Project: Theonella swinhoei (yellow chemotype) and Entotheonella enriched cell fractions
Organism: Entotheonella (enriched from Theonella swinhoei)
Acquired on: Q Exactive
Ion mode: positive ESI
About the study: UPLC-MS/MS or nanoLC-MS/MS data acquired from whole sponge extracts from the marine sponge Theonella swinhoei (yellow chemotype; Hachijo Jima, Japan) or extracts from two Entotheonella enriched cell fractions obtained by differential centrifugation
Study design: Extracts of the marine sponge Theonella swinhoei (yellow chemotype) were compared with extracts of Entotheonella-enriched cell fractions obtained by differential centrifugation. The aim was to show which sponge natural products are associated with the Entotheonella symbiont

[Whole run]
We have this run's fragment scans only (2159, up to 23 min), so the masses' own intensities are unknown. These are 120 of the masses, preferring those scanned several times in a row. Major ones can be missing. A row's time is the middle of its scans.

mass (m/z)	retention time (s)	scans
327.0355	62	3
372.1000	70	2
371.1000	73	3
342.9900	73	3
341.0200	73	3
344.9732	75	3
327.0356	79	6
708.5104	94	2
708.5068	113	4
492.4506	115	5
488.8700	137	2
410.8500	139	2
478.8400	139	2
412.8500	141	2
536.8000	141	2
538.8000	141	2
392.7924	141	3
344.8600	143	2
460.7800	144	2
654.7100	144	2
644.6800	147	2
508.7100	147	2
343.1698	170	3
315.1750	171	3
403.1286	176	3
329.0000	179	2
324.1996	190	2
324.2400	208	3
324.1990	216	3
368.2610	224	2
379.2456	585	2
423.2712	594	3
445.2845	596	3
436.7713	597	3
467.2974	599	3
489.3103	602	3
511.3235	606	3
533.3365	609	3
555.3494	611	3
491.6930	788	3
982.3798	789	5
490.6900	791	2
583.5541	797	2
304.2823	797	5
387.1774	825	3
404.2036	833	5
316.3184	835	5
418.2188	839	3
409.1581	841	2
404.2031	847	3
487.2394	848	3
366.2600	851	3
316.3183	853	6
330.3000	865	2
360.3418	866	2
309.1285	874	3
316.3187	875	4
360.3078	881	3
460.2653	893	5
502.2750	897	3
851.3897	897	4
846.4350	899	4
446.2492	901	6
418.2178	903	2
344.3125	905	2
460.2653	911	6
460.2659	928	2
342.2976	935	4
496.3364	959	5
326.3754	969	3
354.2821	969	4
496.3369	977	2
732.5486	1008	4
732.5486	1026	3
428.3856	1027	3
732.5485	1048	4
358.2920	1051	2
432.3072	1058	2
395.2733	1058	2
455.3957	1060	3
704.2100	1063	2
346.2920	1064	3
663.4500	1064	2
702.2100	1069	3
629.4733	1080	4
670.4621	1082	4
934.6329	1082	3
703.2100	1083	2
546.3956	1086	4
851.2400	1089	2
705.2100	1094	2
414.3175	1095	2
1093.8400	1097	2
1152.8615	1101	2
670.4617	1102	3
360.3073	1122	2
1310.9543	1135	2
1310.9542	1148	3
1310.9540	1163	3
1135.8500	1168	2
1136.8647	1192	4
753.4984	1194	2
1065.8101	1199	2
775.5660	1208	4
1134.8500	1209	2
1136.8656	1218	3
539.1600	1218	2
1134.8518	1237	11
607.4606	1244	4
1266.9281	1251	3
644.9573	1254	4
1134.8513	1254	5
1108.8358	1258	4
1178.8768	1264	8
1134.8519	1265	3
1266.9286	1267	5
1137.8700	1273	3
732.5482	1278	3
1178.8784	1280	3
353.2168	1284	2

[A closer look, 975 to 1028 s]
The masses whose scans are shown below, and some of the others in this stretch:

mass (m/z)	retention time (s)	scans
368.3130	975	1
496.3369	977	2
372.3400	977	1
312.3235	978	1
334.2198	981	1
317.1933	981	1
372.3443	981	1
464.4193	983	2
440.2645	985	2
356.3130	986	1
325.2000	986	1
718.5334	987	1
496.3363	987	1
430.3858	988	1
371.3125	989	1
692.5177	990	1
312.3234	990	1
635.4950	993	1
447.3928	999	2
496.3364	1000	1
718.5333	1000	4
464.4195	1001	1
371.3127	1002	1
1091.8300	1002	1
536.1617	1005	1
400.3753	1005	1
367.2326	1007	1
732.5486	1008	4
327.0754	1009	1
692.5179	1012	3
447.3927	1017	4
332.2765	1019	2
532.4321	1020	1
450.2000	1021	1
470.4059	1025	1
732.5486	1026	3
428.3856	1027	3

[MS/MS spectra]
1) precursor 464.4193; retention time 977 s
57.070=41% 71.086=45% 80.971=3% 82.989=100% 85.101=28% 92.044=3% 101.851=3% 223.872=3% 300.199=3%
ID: Tentative composition C26H59NO3P+. This ion alone may not settle the call.

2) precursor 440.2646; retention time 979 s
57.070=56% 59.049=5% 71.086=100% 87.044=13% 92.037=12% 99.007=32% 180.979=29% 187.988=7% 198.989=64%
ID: Neutral formula C20H38O7S ([M+NH4]+); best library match Docusate, SMILES CCCCC(CC)COC(=O)CC(C(=O)OCC(CC)CCCC)S(=O)(=O)O. Regioisomers cannot be ruled out by MS2. Class: Lipids and lipid-like molecules > Fatty Acyls.

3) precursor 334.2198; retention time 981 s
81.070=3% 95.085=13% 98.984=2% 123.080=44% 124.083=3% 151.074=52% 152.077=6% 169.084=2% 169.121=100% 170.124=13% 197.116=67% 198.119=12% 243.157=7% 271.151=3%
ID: Ion C16H32NO6+, likely [M+NH4]+ of C16H28O6; structure open. Likely class: Fatty Acyls.

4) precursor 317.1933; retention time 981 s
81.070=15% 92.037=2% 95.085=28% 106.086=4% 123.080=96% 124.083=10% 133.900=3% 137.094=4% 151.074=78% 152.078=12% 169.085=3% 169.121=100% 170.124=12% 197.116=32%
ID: Appears at about the same time as scan 3, and together they fit one molecule, C16H28O6, as [M+NH4]+ there and [M+H]+ here. That would make the ion C16H29O6+.

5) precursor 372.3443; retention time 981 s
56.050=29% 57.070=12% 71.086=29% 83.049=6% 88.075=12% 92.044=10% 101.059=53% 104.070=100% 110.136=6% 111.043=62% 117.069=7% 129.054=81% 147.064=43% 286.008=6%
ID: Tentative composition C22H46NO3+.

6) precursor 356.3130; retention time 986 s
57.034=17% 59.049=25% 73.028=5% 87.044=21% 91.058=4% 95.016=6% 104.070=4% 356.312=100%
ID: Tentative composition C21H42NO3+.

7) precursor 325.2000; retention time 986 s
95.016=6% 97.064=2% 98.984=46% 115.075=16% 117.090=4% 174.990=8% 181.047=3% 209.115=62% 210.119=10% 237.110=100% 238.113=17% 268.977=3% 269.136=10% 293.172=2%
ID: Low-mass fragments fit 115.075 C6H11O2+. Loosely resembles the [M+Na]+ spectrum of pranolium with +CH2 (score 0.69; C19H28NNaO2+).

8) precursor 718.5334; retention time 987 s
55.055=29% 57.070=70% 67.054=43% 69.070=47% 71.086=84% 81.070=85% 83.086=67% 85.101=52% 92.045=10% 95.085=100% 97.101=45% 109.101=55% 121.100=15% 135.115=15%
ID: Ion formula C39H77NO8P+; adduct and structure open. Likely class: Glycerophospholipids.

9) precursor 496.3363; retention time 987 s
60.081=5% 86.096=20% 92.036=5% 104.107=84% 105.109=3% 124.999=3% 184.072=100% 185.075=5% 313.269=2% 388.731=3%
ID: Level 3: LPC 16:0 | C24H50NO7P | [M+H]+. The spectrum gives chain length, not branching or attachment site.

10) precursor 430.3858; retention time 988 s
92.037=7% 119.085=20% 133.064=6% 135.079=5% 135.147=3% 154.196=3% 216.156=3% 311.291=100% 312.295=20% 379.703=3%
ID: Tentatively bis(2-hydroxyethyl)-methyl-(2-octadecanoyloxyethyl)azanium, CCCCCCCCCCCCCCCCCC(=O)OCC[N+](C)(CCO)CCO or a related isomer (C25H52NO4, [M]+).

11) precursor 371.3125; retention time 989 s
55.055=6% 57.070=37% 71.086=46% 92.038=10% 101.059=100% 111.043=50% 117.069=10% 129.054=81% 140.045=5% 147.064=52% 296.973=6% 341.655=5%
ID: Di(2-ethylhexyl) adipate, C22H42O4, [M+H]+, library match (level 2). SMILES CCCCC(CC)COC(=O)CCCCC(=O)OCC(CC)CCCC. (Fatty Acyls)

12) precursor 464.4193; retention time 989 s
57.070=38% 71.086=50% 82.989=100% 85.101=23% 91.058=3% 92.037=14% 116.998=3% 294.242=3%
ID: Tentative composition C26H59NO3P+. This ion alone may not settle the call.

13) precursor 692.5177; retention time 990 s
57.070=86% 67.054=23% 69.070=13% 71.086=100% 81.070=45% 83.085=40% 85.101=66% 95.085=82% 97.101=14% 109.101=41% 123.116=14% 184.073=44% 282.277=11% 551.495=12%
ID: Ion formula C37H75NO8P+; adduct and structure open. Likely class: Glycerophospholipids.

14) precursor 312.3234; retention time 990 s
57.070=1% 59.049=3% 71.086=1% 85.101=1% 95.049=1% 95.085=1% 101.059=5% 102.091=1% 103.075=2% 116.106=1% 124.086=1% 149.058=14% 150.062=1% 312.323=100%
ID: Tentative composition C20H42NO+. This spectrum alone may not be enough to confirm it.

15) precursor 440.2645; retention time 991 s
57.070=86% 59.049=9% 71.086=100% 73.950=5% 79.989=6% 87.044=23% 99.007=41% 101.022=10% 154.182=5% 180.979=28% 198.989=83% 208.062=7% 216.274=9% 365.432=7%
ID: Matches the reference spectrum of Docusate. Formula C20H38O7S, ion [M+NH4]+, structure O=S(=O)(O)C(CC(=O)OCC(CC)CCCC)C(=O)OCC(CC)CCCC. No standard was run, so an isomer is possible. Belongs to Lipids and lipid-like molecules > Fatty Acyls.

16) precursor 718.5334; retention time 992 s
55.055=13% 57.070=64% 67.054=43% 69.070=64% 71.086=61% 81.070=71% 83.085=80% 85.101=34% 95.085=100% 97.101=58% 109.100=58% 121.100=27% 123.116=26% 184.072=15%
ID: Lipid PE 34:1 (C39H76NO8P, [M+H]+); chains and positions are not fixed.

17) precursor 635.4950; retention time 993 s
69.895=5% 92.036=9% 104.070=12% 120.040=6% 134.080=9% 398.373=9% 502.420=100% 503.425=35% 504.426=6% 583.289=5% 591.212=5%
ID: Low-mass fragments fit 134.080 C5H12NO3+, 104.070 C4H10NO2+.

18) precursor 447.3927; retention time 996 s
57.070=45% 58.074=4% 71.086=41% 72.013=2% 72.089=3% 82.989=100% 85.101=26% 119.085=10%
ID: Ion C26H56O3P+, likely [M+H]+ of C26H55O3P; structure open.

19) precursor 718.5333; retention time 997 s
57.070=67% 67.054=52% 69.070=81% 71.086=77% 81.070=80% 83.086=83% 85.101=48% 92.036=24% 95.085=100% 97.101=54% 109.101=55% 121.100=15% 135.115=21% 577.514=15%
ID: Ion formula C39H77NO8P+; adduct and structure open. Likely class: Glycerophospholipids.

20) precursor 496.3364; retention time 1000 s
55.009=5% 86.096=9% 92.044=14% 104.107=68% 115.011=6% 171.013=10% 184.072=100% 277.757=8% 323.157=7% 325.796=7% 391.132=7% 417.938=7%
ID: Lipid: LPC 16:0 (C24H50NO7P, [M+H]+). Branching and the place of the chain on the backbone are not determined.

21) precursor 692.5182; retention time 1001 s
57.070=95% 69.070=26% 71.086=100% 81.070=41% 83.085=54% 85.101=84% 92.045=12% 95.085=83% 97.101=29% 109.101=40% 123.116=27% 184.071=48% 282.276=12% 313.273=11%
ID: Ion formula C37H75NO8P+; adduct and structure open. Likely class: Glycerophospholipids.

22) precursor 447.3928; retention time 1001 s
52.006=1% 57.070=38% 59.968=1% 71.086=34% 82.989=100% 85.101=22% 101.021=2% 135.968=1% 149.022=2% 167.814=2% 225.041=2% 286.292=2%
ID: Ion C26H56O3P+, likely [M+H]+ of C26H55O3P; structure open.

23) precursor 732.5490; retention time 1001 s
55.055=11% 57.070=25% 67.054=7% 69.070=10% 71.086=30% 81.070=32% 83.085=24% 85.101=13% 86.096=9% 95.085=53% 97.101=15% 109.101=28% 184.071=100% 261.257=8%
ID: [M+H]+ of PC 32:1, C40H78NO8P (rule-based lipid annotation).

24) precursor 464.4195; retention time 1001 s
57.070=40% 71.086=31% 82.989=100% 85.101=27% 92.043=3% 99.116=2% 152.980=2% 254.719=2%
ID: Tentative composition C26H59NO3P+. This ion alone may not settle the call.

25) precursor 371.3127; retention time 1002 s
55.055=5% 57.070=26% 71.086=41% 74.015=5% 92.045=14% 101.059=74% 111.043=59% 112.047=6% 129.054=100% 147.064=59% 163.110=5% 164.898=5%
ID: Di(2-ethylhexyl) adipate, C22H42O4, [M+H]+, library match (level 2). SMILES C(=O)(CCCCC(=O)OCC(CC)CCCC)OCC(CC)CCCC. Belongs to Fatty Acyls.

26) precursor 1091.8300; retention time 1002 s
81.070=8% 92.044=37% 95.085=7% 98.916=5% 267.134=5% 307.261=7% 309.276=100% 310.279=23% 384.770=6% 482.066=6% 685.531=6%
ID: Low-mass fragments fit 95.085 C7H11+, 81.070 C6H9+.

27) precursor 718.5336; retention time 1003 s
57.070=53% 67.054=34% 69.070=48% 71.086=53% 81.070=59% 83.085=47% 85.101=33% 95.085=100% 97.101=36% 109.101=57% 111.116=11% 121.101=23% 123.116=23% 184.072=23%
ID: Lipid PE 34:1 (C39H76NO8P, [M+H]+); chains and positions are not fixed.

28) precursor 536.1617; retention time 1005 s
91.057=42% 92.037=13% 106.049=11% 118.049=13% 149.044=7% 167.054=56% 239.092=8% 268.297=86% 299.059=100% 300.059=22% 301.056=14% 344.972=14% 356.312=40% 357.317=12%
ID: Low-mass fragments fit 118.049 C4H8NO3+, 106.049 C3H8NO3+.

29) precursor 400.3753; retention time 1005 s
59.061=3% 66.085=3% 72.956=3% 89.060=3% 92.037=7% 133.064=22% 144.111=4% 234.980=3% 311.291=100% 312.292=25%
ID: Ion formula C24H50NO3+; adduct and structure open.

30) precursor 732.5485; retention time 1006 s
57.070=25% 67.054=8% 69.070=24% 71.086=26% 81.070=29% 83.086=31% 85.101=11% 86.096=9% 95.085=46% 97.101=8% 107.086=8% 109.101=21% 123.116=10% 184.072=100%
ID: Fragments are those of a phosphatidylcholine. Mass fits PC 32:1, C40H78NO8P, as [M+H]+.

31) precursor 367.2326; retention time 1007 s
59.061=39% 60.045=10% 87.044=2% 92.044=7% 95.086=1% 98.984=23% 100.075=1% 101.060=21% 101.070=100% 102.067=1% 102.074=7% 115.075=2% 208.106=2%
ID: Low-mass fragments fit 101.070 C4H9N2O+, 60.045 C2H6NO+, 59.061 C2H7N2+.

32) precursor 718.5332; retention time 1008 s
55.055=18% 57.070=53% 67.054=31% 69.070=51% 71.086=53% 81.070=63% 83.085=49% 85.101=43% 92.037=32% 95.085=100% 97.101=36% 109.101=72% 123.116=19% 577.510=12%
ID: Ion formula C39H77NO8P+; adduct and structure open. Likely class: Glycerophospholipids.

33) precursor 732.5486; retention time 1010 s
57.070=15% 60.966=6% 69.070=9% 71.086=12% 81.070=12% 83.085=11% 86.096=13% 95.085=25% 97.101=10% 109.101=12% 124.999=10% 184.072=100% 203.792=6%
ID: PC 32:1, C40H78NO8P, [M+H]+; phosphatidylcholine by its class-specific fragments.

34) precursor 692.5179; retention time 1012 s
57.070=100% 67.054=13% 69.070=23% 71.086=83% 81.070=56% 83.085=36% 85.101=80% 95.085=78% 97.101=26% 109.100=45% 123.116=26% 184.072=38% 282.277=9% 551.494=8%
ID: Ion formula C37H75NO8P+; adduct and structure open. Likely class: Glycerophospholipids.

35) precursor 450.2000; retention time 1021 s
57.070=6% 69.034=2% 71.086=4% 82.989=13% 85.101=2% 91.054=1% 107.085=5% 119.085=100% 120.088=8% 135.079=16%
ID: Low-mass fragments fit 119.085 C9H11+, 57.070 C4H9+. Candidate ion formulas, none certain: C20H33N3NaO5S+, score 0.19.

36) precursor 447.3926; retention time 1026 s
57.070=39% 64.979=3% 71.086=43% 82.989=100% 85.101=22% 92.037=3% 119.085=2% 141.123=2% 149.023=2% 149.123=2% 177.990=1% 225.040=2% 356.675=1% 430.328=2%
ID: Ion C26H56O3P+, likely [M+H]+ of C26H55O3P; structure open.

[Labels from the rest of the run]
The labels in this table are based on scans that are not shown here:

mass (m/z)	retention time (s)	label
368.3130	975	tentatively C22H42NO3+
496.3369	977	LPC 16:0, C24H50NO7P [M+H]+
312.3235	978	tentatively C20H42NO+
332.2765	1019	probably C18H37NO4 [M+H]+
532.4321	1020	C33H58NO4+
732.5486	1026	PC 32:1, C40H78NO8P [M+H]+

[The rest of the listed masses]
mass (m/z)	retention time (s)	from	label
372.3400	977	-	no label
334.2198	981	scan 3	probably C16H28O6 [M+NH4]+
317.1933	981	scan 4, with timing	probably [M+H]+ of the molecule that gives 334.2198 (C16H28O6)
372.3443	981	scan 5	tentatively C22H46NO3+
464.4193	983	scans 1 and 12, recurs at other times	tentatively C26H59NO3P+ (perhaps background, or a peak's tail)
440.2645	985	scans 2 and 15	putatively Docusate, C20H38O7S [M+NH4]+, usually a lab contaminant
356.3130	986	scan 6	tentatively C21H42NO3+
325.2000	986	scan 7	no label
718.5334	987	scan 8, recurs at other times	C39H77NO8P+ (perhaps background, or a peak's tail)
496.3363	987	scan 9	LPC 16:0, C24H50NO7P [M+H]+
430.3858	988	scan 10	tentatively bis(2-hydroxyethyl)-methyl-(2-octadecanoyloxyethyl)azanium or an isomer, C25H52NO4 [M]+, usually a lab contaminant
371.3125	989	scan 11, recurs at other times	putatively Di(2-ethylhexyl) adipate, C22H42O4 [M+H]+, usually a lab contaminant (perhaps background, or a peak's tail)
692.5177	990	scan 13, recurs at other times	C37H75NO8P+ (perhaps background, or a peak's tail)
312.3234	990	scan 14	tentatively C20H42NO+
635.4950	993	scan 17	no label
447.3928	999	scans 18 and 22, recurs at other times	probably C26H55O3P [M+H]+ (perhaps background, or a peak's tail)
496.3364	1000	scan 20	LPC 16:0, C24H50NO7P [M+H]+
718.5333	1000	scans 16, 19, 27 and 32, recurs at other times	PE 34:1, C39H76NO8P [M+H]+ (perhaps background, or a peak's tail)
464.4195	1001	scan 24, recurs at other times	tentatively C26H59NO3P+ (perhaps background, or a peak's tail)
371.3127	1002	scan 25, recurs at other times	putatively Di(2-ethylhexyl) adipate, C22H42O4 [M+H]+, usually a lab contaminant (perhaps background, or a peak's tail)
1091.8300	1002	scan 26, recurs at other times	no label (perhaps background, or a peak's tail)
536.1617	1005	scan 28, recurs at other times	no label (perhaps background, or a peak's tail)
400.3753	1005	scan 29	C24H50NO3+
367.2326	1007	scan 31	no label
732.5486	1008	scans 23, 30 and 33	PC 32:1, C40H78NO8P [M+H]+
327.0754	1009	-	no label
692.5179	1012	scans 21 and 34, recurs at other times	C37H75NO8P+ (perhaps background, or a peak's tail)
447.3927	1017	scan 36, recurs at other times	probably C26H55O3P [M+H]+ (perhaps background, or a peak's tail)
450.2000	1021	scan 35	no label
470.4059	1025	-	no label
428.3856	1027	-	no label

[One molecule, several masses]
- At 981 s, 2 masses probably come from one molecule, C16H28O6: 334.2198 [M+NH4]+ and 317.1933 [M+H]+.